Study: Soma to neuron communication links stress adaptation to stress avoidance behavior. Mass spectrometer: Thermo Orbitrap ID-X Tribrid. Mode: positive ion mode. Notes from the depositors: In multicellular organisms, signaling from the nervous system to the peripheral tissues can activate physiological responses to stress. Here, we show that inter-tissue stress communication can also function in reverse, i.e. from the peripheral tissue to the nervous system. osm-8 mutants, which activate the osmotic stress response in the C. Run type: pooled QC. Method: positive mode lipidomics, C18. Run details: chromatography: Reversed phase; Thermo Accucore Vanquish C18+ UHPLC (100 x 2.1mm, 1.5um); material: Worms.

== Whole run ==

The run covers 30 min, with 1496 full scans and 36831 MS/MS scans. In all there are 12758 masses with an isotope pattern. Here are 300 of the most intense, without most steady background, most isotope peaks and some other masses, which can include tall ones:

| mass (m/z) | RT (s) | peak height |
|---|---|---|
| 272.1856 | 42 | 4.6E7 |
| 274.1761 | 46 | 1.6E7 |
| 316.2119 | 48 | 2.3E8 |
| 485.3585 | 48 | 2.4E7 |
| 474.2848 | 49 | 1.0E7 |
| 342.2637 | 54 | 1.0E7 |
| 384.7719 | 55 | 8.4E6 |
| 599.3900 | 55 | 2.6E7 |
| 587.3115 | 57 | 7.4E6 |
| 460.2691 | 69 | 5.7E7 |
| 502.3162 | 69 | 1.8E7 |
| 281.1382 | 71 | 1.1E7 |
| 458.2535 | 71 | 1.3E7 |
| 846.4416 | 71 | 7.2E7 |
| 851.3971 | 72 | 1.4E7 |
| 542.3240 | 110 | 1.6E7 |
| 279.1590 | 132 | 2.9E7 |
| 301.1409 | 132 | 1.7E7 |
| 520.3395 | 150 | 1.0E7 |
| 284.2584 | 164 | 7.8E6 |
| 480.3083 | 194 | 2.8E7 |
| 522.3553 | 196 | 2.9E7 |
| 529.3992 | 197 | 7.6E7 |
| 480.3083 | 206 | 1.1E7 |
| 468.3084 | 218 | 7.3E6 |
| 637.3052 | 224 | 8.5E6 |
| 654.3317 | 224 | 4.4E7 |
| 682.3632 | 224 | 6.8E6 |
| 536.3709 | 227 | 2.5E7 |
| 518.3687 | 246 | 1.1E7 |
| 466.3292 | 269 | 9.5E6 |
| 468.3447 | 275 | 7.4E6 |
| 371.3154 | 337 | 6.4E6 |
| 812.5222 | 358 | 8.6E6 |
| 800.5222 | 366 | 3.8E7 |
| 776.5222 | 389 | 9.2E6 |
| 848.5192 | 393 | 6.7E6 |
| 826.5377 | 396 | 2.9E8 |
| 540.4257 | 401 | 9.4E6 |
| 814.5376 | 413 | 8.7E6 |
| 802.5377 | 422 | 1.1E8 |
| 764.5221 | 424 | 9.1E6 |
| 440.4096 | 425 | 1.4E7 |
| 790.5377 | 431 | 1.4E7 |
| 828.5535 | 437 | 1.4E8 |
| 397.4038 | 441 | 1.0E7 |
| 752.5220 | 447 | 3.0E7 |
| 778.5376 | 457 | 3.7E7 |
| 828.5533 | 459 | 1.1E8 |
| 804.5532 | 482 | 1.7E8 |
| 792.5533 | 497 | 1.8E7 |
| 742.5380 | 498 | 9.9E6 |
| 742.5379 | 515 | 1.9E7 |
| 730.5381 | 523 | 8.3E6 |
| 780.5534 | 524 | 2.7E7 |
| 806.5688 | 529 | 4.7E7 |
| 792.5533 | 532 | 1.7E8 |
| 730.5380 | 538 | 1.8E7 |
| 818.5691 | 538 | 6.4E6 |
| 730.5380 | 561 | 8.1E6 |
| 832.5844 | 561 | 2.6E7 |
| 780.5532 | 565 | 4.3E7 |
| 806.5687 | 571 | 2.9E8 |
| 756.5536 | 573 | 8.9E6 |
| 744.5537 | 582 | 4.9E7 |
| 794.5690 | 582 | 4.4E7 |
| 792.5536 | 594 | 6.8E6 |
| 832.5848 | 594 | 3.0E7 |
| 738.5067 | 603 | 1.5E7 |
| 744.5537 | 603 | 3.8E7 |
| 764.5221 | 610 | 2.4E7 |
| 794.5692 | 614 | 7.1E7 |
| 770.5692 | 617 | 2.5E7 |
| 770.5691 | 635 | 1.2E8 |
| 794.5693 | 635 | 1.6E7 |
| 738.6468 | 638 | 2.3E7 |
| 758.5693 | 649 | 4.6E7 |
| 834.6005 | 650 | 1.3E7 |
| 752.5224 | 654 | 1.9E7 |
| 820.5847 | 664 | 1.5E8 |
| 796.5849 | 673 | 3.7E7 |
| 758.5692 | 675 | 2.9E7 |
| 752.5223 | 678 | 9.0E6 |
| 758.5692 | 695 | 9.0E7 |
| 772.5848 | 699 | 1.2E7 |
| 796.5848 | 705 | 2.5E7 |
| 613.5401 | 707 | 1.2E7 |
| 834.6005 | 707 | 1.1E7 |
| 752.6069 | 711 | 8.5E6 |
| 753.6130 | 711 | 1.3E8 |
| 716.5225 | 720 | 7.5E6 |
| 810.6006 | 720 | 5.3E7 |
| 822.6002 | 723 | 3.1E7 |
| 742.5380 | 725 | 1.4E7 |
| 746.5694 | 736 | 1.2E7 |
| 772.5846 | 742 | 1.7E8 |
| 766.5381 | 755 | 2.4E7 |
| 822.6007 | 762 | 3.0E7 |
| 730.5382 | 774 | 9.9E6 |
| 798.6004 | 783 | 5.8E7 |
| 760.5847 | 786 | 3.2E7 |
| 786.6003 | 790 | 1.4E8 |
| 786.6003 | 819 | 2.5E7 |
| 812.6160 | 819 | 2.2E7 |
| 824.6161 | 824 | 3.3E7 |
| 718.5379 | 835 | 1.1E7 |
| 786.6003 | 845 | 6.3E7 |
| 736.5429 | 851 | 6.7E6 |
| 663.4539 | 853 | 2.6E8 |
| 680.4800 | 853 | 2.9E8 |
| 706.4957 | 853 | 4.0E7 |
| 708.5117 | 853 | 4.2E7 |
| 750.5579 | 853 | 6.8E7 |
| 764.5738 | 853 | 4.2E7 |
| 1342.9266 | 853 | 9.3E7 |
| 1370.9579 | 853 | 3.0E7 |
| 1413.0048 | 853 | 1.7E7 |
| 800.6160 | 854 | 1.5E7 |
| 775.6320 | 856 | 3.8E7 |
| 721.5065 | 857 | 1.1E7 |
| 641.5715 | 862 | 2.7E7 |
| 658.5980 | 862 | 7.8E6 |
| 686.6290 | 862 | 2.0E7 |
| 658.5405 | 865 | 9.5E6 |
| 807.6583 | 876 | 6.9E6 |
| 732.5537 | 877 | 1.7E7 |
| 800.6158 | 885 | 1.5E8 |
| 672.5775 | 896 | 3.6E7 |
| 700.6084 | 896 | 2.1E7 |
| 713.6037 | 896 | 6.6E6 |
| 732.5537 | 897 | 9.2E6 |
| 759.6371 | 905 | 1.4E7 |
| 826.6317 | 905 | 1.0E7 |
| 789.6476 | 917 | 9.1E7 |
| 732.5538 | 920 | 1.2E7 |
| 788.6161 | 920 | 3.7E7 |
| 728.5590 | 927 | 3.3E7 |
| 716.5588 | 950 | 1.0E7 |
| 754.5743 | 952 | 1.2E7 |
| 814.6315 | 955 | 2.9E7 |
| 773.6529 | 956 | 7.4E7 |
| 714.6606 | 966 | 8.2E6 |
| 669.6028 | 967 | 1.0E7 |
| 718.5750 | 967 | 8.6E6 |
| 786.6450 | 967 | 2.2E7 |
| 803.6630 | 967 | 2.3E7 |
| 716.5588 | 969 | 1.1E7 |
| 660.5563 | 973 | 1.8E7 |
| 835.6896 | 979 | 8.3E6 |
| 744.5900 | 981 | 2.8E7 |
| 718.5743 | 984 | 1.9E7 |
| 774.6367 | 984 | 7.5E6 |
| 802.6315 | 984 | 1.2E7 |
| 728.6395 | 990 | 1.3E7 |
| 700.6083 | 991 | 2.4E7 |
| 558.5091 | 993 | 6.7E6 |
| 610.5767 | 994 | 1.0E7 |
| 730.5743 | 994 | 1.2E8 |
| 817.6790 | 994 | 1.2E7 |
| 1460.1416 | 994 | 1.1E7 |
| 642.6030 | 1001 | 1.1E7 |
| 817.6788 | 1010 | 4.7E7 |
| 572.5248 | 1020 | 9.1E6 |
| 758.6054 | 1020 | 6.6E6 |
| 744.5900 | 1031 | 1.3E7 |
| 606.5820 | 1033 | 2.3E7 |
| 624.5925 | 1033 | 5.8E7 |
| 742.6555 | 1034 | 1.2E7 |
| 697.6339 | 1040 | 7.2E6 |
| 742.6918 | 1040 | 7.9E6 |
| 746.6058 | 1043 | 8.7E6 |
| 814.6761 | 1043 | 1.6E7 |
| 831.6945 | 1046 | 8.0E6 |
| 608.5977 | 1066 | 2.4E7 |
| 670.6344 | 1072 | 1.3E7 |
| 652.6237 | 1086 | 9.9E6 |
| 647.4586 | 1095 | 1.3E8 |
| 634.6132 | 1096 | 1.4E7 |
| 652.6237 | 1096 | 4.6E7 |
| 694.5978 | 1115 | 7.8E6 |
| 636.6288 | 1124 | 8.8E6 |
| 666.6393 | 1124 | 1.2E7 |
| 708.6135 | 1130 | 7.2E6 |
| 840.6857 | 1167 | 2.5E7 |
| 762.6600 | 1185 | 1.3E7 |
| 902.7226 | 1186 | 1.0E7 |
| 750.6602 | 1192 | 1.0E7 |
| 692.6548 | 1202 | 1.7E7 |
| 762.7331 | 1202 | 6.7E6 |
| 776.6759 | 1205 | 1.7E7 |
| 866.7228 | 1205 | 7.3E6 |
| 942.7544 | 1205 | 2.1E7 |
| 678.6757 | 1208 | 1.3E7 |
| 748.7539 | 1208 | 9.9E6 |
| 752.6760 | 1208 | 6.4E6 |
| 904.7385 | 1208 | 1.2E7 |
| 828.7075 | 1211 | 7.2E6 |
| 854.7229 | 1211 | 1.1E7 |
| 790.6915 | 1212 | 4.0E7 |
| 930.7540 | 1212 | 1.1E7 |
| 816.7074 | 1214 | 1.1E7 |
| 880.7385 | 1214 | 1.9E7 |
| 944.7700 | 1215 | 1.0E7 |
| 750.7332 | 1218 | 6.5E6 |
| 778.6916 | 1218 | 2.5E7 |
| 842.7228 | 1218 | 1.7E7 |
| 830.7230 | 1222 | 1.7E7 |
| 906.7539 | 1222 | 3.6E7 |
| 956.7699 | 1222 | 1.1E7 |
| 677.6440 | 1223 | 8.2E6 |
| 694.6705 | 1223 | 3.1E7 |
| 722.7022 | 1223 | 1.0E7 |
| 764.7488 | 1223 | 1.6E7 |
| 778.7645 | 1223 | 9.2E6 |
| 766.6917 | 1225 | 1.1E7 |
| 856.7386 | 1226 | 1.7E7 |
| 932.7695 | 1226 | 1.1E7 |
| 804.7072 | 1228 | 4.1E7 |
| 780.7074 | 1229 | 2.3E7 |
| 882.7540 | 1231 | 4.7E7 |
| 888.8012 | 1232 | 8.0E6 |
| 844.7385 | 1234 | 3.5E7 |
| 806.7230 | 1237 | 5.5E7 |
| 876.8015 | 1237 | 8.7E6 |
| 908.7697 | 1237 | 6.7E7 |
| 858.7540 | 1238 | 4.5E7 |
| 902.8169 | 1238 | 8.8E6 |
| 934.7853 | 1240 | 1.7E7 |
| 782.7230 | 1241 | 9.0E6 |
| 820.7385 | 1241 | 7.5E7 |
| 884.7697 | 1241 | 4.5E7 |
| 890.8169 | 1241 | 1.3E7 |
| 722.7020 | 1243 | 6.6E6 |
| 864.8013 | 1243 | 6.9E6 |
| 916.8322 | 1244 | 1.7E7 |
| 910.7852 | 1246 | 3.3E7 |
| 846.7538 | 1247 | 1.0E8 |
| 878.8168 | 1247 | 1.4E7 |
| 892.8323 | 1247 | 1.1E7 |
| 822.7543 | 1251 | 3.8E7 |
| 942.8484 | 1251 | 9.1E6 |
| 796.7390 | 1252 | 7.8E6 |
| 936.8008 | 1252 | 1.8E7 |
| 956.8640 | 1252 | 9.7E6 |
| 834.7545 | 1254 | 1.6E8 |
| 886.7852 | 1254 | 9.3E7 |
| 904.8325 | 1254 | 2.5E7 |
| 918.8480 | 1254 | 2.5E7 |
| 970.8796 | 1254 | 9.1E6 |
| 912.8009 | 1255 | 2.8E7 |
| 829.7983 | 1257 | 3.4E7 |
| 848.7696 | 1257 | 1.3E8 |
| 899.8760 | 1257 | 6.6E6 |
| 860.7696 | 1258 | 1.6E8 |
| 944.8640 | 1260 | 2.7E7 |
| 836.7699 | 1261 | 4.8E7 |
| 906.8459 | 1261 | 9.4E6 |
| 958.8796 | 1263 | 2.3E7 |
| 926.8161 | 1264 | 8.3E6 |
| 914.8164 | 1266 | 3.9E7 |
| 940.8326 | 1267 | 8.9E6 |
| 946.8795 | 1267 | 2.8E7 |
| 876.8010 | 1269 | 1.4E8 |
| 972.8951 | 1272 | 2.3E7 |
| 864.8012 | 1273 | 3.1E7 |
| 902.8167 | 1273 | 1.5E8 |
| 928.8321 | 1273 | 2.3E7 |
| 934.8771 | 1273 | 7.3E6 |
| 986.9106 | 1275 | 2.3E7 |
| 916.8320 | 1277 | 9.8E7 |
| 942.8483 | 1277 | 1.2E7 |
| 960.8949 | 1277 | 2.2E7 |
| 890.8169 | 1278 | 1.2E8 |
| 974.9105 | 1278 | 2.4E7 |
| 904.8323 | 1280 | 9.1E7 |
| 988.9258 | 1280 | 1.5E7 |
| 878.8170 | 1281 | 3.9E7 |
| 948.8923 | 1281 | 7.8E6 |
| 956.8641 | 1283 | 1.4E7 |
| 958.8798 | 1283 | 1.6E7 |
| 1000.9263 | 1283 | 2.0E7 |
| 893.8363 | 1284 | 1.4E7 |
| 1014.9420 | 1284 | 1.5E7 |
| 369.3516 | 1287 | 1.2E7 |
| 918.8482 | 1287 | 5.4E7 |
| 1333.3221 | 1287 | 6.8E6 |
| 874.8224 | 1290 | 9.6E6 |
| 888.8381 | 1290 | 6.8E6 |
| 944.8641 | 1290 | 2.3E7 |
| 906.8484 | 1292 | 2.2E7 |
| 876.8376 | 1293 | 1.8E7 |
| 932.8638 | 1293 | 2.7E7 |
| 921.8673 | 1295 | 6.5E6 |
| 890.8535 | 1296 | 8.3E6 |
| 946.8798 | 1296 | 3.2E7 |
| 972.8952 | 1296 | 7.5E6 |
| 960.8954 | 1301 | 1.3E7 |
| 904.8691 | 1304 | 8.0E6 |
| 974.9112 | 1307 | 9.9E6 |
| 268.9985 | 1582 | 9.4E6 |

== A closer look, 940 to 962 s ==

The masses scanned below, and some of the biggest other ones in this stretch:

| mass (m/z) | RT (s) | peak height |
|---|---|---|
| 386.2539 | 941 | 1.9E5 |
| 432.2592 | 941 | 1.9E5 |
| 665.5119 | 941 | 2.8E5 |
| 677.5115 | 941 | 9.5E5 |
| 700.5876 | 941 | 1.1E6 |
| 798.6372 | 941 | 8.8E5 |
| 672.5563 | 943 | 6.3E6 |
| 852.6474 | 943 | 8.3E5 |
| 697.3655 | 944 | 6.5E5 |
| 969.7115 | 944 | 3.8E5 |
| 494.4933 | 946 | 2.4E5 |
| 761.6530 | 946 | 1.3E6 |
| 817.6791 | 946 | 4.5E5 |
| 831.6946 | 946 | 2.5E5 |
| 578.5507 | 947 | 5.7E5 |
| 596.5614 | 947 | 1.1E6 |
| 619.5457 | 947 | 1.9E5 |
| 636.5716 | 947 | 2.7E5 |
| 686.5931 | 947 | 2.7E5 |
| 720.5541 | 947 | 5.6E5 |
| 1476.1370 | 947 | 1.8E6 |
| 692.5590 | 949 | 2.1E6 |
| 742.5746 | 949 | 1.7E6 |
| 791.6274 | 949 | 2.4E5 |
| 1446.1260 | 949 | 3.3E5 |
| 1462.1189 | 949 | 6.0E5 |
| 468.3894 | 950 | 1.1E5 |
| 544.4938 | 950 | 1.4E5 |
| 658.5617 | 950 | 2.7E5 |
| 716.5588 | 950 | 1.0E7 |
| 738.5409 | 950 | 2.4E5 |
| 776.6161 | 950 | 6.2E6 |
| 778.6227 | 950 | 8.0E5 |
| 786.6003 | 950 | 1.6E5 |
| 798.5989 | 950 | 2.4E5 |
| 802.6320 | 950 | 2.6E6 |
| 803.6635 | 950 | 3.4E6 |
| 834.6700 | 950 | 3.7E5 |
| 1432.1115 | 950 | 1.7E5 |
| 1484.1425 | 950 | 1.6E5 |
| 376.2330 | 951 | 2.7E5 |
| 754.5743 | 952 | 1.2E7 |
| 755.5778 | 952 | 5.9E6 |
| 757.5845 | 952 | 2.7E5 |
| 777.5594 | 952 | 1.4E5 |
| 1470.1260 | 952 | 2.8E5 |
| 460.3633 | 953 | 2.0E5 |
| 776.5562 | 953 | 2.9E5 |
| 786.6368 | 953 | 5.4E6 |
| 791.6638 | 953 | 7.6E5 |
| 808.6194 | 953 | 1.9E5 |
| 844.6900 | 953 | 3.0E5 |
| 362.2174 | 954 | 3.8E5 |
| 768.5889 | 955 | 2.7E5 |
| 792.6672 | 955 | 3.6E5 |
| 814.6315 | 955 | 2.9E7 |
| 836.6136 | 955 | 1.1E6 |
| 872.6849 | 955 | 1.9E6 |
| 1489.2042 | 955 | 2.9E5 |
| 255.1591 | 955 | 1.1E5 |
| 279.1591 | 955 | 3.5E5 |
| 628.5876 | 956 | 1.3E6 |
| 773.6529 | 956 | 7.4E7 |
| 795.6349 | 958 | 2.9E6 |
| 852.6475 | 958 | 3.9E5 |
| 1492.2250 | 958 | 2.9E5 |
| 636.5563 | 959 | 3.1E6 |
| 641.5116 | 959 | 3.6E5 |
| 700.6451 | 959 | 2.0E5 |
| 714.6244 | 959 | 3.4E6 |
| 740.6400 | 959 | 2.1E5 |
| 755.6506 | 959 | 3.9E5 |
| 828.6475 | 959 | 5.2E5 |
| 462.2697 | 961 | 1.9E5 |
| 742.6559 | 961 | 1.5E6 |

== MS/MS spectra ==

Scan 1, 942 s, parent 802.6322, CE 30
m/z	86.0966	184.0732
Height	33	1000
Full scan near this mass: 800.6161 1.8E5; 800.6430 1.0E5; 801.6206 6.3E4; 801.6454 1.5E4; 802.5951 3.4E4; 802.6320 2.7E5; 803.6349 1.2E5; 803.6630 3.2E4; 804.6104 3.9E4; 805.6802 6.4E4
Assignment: PC 37:1, C45H88NO8P, [M+H]+; phosphatidylcholine by its class-specific fragments. Only the total of carbons and double bonds is known.
Fragment ions: 184.0732 = C5H15NO4P+

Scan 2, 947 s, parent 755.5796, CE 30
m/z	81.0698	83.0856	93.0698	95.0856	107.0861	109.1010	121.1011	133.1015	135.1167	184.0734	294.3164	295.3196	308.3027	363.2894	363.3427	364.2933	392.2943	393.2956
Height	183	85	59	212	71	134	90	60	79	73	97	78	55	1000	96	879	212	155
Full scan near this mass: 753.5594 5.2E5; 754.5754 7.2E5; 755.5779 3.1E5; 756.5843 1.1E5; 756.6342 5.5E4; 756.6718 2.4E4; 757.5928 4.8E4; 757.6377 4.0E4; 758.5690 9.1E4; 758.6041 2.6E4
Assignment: Ion formula probably C43H81NO7P+. What was isolated is the M+1 isotope of that ion. Confidence 0.76.

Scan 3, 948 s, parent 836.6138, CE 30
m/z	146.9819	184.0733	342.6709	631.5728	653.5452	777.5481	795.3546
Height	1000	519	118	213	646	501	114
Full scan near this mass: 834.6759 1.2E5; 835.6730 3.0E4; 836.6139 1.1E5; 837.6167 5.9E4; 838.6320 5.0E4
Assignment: [M+Na]+ of PC 38:2, C46H88NO8P. This ion alone may not settle the call. Confidence 0.93.
Fragment ions: 146.9819 = C2H5NaO4P+

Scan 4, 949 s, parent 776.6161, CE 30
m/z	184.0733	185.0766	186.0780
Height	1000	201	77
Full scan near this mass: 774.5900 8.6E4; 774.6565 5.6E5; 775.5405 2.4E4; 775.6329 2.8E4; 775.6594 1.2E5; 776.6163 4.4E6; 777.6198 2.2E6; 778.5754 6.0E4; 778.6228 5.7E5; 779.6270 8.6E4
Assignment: [M+H]+ of PC 35:0, C43H86NO8P (rule-based lipid annotation).
Fragment ions: 184.0733 = C5H15NO4P+

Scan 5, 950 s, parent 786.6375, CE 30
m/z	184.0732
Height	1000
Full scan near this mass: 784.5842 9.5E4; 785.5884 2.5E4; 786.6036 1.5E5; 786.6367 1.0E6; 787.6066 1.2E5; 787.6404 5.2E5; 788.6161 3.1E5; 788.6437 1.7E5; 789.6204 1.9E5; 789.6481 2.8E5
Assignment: Composition C45H89NO7P+; not identified further. Confidence 0.91. Class: Glycerophospholipids.
Fragment ions: 184.0732 = C5H15NO4P+

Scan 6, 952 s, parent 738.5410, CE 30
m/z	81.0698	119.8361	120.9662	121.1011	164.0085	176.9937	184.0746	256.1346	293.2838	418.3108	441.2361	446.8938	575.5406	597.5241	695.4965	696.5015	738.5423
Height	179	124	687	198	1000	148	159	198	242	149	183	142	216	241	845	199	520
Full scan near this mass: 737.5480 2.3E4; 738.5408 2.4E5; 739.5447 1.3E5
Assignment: Composition C40H78NNaO7P+; not identified further. Confidence 0.96. Class: Glycerophospholipids.
Fragment ions: 81.0698 = C6H9+; 121.1011 = C9H13+; 164.0085 = C2H8NNaO4P+; 184.0746 = C12H10NO+; 293.2838 = C20H37O+; 441.2361 = C21H39NaO6P+; 695.4965 = C38H73NaO7P+ loss of C2H5N; 738.5423 = precursor

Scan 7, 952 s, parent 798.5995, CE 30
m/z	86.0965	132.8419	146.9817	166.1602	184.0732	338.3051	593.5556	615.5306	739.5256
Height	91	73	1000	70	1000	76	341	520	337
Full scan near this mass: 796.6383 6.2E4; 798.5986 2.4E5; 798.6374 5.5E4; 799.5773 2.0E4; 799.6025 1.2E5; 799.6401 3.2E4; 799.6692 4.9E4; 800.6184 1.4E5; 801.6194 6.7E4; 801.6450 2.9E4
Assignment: Composition C45H85NO8P+; not identified further. A better scan would help confirm this.

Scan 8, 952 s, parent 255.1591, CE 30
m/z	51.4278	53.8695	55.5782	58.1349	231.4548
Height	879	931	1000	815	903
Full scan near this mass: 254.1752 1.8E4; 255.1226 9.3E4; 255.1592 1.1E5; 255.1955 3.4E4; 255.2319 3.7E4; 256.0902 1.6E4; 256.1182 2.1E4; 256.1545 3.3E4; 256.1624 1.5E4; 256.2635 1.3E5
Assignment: Ion formula probably C14H23O4+. A better scan would help confirm this. Some main peaks are unassigned, so the spectrum may be mixed. The spectrum may be mixed.

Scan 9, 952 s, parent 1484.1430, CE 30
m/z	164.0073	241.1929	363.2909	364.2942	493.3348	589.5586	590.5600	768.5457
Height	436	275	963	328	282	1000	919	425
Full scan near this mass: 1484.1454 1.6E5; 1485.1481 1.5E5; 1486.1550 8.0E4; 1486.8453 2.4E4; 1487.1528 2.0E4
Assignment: Ion formula probably C84H161N2O14P2+. This ion alone may not settle the call. Some main peaks are unassigned, so the spectrum may be mixed.

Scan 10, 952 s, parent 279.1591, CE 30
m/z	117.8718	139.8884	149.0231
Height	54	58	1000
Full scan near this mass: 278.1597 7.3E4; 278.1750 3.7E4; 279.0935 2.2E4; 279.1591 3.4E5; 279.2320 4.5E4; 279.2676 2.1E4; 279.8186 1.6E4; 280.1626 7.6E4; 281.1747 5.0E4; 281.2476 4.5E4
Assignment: Composition C16H23O4+; not identified further. Confidence 0.93.
Fragment ions: 149.0231 = C8H5O3+ loss of C8H18O
Chance of each structure for C16H22O4 [M+H]+: Dibutyl phthalate, CCCCOC(=O)c1ccccc1C(=O)OCCCC, p=0.26; Diisobutyl phthalate, CC(C)COC(=O)c1ccccc1C(=O)OCC(C)C, p=0.06; Octyl hydrogen phthalate, CCCCCCCCOC(=O)c1ccccc1C(=O)O, p=0.05; something else, p=0.63

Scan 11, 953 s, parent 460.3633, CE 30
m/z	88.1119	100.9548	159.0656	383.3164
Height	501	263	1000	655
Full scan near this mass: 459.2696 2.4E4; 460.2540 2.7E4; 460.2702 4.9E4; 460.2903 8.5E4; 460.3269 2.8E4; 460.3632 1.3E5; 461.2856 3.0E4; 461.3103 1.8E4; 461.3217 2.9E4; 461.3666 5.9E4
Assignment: Composition C25H50NO6+; not identified further. Confidence 0.96.
Fragment ions: 159.0656 = C7H11O4+

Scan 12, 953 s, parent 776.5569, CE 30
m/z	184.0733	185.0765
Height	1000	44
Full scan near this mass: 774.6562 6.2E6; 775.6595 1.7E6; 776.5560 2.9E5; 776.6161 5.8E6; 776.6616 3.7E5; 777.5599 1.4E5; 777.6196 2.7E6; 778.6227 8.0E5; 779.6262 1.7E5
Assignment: Ion C45H79NO7P+, likely [M+H]+ of C45H78NO7P; structure open. Confidence 0.95. Class: Glycerophospholipids.
Fragment ions: 184.0733 = C5H15NO4P+

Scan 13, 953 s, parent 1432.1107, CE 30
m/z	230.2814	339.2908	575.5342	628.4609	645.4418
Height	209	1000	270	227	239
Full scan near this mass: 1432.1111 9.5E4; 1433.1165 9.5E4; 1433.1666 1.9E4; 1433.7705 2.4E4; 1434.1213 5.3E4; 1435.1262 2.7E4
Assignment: Ion formula probably C80H157N2O14P2+.

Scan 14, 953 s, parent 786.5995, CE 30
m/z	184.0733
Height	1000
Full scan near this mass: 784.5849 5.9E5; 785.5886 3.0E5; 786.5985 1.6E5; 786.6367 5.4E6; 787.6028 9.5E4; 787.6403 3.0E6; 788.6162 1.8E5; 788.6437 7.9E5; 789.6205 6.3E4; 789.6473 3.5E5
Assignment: Composition C44H85NO8P+; not identified further. Confidence 1.00.
Fragment ions: 184.0733 = C5H15NO4P+

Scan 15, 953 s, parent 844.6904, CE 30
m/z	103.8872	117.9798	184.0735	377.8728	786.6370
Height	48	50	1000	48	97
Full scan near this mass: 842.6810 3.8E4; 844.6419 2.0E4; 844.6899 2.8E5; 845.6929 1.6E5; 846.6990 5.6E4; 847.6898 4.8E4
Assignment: Ion formula probably C47H95N3O7P+. This ion alone may not settle the call. Confidence 0.57.
Fragment ions: 184.0735 = C5H15NO4P+; 786.6370 = C45H89NO7P+ loss of C2H6N2

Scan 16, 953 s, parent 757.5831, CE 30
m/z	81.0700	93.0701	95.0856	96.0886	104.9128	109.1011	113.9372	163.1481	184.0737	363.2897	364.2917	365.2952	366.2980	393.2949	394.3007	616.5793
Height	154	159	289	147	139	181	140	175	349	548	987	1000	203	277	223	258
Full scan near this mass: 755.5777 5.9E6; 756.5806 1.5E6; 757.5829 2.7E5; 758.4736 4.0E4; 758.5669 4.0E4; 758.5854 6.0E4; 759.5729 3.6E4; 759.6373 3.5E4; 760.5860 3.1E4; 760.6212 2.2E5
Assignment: Ion formula probably C42H82N2O7P+. This ion alone may not settle the call. Confidence 0.76.
Fragment ions: 81.0700 = C6H9+; 93.0701 = C7H9+; 95.0856 = C7H11+; 109.1011 = C8H13+; 163.1481 = C12H19+; 184.0737 = C5H15NO4P+; 363.2897 = C23H39O3+; 616.5793 = C37H79NO3P+ loss of C5H3NO4

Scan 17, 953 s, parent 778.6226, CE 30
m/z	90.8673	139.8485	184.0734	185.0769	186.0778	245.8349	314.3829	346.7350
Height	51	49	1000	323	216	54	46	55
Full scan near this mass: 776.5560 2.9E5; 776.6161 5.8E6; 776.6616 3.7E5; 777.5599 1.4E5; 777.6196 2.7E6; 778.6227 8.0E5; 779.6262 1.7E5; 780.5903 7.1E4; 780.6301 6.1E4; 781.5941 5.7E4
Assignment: Probably PC 35:0, C43H86NO8P, as [M+H]+. What was isolated is the M+2 isotope of that ion. Confidence 0.78.

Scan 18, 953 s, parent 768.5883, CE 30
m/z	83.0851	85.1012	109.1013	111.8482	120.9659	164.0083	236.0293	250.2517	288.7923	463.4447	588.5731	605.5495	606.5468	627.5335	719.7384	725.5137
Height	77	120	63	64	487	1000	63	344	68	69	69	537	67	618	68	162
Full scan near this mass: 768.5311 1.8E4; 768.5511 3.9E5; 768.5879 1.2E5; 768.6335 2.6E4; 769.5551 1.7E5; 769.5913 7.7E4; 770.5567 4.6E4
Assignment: Ion formula probably C44H83NO7P+. A better scan would help confirm this. The spectrum may be mixed.

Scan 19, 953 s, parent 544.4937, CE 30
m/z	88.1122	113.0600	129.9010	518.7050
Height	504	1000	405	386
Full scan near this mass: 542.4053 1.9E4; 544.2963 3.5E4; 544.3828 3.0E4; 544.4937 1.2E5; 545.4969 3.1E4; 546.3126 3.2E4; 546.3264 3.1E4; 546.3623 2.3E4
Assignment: Ion formula probably C32H66NO5+. Confidence 0.64.
Fragment ions: 88.1122 = C5H14N+; 113.0600 = C6H9O2+

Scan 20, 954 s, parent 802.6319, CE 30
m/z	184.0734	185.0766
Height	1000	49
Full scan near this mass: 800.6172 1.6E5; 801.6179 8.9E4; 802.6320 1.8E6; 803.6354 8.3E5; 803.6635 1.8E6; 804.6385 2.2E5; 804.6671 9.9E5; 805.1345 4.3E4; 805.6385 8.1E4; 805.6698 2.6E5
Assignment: Fragments are those of a phosphatidylcholine. Mass fits PC 37:1, C45H88NO8P, as [M+H]+. Sum composition; the individual chains are not resolved.
Fragment ions: 184.0734 = C5H15NO4P+

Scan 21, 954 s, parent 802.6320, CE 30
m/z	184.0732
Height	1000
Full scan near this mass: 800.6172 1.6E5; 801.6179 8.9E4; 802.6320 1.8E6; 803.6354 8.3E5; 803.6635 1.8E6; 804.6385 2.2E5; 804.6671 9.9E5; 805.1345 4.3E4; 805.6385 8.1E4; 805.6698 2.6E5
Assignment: [M+H]+ of PC 37:1, C45H88NO8P. Confidence 1.00.
Fragment ions: 184.0732 = C5H15NO4P+

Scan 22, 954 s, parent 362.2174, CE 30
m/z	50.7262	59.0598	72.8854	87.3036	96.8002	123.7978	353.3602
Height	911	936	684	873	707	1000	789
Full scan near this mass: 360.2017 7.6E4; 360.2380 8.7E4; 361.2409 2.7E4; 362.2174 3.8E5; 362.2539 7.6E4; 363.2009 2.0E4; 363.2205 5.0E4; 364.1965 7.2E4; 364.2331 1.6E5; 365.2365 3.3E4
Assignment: Ion formula probably C17H32NO7+. A better scan would help confirm this. Some main peaks are unassigned, so the spectrum may be mixed.

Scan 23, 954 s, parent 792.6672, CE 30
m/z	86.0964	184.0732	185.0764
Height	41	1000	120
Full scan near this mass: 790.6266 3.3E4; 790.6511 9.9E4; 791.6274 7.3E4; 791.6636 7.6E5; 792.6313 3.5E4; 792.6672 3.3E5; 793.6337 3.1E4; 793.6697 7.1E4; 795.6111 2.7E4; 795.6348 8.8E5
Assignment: Ion formula probably C44H92N2O7P+. What was isolated is the M+1 isotope of that ion. Confidence 0.71.

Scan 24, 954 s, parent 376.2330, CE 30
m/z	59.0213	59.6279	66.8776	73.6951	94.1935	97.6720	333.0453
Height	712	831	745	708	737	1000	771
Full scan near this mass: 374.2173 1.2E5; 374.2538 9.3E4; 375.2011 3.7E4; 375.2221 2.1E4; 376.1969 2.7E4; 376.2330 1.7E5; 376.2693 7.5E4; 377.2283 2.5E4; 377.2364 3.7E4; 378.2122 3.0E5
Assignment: Ion formula probably C18H34NO7+. A better scan would help confirm this. Some main peaks are unassigned, so the spectrum may be mixed.

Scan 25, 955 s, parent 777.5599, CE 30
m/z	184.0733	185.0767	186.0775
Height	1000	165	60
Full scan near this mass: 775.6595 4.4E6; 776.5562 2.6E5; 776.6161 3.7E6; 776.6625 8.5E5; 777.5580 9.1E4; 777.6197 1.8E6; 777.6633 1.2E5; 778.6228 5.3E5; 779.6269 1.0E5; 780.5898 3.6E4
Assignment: Ion formula probably C45H79NO7P+. The spectrum may be mixed.

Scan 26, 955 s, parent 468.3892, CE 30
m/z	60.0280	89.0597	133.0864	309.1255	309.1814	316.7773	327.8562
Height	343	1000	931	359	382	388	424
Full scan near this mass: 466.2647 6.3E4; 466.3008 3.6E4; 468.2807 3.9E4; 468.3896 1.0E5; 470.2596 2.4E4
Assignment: Tentatively Hexaethylene glycol monododecyl ether, CCCCCCCCCCCCOCCOCCOCCOCCOCCOCCO or a related isomer (C24H50O7, [M+NH4]+). A better scan would help confirm this. Confidence 0.50.
Chance of each structure for C24H50O7 [M+NH4]+: Hexaethylene glycol monododecyl ether, CCCCCCCCCCCCOCCOCCOCCOCCOCCOCCO, p=0.29; something else, p=0.71

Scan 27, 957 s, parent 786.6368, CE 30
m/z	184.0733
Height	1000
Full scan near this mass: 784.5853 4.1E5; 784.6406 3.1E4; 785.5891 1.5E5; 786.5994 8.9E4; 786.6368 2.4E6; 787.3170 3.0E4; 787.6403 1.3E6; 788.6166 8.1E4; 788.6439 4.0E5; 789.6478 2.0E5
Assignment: Ion formula probably C45H89NO7P+.
Fragment ions: 184.0733 = C5H15NO4P+

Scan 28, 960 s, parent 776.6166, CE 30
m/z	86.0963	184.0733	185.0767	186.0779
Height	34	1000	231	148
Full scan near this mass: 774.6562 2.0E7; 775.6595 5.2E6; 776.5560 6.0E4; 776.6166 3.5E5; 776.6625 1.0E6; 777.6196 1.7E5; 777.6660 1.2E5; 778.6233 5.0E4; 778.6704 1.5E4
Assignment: Ion C43H87NO8P+, likely [M+H]+ of C43H86NO8P; structure open. Confidence 1.00.
Fragment ions: 184.0733 = C5H15NO4P+

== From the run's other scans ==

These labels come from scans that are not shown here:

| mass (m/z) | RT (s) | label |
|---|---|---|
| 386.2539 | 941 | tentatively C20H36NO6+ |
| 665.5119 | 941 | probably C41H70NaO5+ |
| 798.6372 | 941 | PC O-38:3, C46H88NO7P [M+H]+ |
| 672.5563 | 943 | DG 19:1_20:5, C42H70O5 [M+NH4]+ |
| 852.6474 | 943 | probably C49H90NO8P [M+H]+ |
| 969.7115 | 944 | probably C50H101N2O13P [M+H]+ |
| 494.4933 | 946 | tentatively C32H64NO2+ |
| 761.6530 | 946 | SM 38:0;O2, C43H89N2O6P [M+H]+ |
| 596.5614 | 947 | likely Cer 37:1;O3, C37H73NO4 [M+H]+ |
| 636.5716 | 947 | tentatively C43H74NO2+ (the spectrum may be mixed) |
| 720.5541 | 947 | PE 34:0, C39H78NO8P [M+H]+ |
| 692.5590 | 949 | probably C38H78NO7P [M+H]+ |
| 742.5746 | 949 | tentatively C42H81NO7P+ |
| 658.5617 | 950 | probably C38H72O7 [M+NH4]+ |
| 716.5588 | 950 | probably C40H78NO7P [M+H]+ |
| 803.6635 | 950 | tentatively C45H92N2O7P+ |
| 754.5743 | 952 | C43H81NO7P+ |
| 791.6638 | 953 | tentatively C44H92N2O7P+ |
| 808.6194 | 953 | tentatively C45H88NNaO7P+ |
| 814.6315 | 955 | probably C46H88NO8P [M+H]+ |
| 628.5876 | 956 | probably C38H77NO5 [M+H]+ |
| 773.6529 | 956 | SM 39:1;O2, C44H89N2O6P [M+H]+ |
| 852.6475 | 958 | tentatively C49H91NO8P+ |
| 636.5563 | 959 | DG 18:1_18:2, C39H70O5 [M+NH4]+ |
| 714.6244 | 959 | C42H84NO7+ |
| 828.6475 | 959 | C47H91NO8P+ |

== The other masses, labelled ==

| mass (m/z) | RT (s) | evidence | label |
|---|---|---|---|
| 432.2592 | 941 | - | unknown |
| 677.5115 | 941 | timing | probably [M+Na]+ of the molecule that gives 672.5563 (DG 19:1_20:5) |
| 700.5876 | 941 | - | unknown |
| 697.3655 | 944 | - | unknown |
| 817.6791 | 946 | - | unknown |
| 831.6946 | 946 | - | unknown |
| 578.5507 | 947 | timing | probably [M+H-H2O]+ of the molecule that gives 596.5614 (likely Cer 37:1;O3) |
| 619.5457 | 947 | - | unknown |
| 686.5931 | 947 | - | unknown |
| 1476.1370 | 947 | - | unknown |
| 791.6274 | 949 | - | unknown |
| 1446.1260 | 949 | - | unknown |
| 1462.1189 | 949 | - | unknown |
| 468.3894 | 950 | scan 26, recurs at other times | tentatively Hexaethylene glycol monododecyl ether or an isomer, C24H50O7 [M+NH4]+, usually a lab contaminant (perhaps background, or a peak's tail) |
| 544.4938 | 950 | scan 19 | tentatively C32H66NO5+ |
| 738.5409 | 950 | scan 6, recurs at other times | C40H78NNaO7P+ (perhaps background, or a peak's tail) |
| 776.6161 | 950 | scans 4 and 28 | PC 35:0, C43H86NO8P [M+H]+ |
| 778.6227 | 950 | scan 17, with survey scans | probably an isotope peak of 776.6161 |
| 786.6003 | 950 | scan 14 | C44H85NO8P+ |
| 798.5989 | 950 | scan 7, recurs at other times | probably C45H85NO8P+ (perhaps background, or a peak's tail) |
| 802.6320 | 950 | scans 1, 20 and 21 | PC 37:1, C45H88NO8P [M+H]+ |
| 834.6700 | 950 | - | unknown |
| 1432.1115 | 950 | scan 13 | tentatively C80H157N2O14P2+ |
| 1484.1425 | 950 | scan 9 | tentatively C84H161N2O14P2+ (the spectrum may be mixed) |
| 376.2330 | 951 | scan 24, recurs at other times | tentatively C18H34NO7+ (the spectrum may be mixed) (perhaps background, or a peak's tail) |
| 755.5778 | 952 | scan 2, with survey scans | probably an isotope peak of 754.5743 |
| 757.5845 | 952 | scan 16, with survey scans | probably an isotope peak of 754.5743, and not the ion that its scan alone suggests |
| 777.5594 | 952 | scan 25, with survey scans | probably an isotope peak of 776.5562 |
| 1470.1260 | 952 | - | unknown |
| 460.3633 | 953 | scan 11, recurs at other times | C25H50NO6+ (perhaps background, or a peak's tail) |
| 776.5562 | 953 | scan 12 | probably C45H78NO7P [M+H]+ |
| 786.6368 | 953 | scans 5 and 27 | C45H89NO7P+ |
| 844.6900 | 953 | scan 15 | tentatively C47H95N3O7P+ |
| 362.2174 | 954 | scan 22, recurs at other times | tentatively C17H32NO7+ (the spectrum may be mixed) (perhaps background, or a peak's tail) |
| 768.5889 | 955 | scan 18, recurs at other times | tentatively C44H83NO7P+ (the spectrum may be mixed) (perhaps background, or a peak's tail) |
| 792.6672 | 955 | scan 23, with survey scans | probably an isotope peak of 791.6638 |
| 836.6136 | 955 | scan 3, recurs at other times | likely PC 38:2, C46H88NO8P [M+Na]+ (perhaps background, or a peak's tail) |
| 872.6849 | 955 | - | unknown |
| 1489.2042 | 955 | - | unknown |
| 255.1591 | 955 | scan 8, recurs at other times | tentatively C14H23O4+ (the spectrum may be mixed) (perhaps background, or a peak's tail) |
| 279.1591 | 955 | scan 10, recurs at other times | C16H23O4+ (perhaps background, or a peak's tail) |
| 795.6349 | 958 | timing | probably [M+Na]+ of the molecule that gives 773.6529 (SM 39:1;O2) |
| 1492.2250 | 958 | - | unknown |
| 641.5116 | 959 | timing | probably [M+Na]+ of the molecule that gives 636.5563 (DG 18:1_18:2) |
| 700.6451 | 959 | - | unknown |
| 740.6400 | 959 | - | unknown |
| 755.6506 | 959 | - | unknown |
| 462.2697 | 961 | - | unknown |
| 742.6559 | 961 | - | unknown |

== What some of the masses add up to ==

- At 943 s, 2 masses probably come from one molecule, DG 19:1_20:5 (C42H70O5): 672.5563 [M+NH4]+ and 677.5115 [M+Na]+.
- At 947 s, 2 masses probably come from one molecule, likely Cer 37:1;O3 (C37H73NO4): 596.5614 [M+H]+ and 578.5507 [M+H-H2O]+.
- At 956 s, 2 masses probably come from one molecule, SM 39:1;O2 (C44H89N2O6P): 773.6529 [M+H]+ and 795.6349 [M+Na]+.
- At 959 s, 2 masses probably come from one molecule, DG 18:1_18:2 (C39H70O5): 636.5563 [M+NH4]+ and 641.5116 [M+Na]+.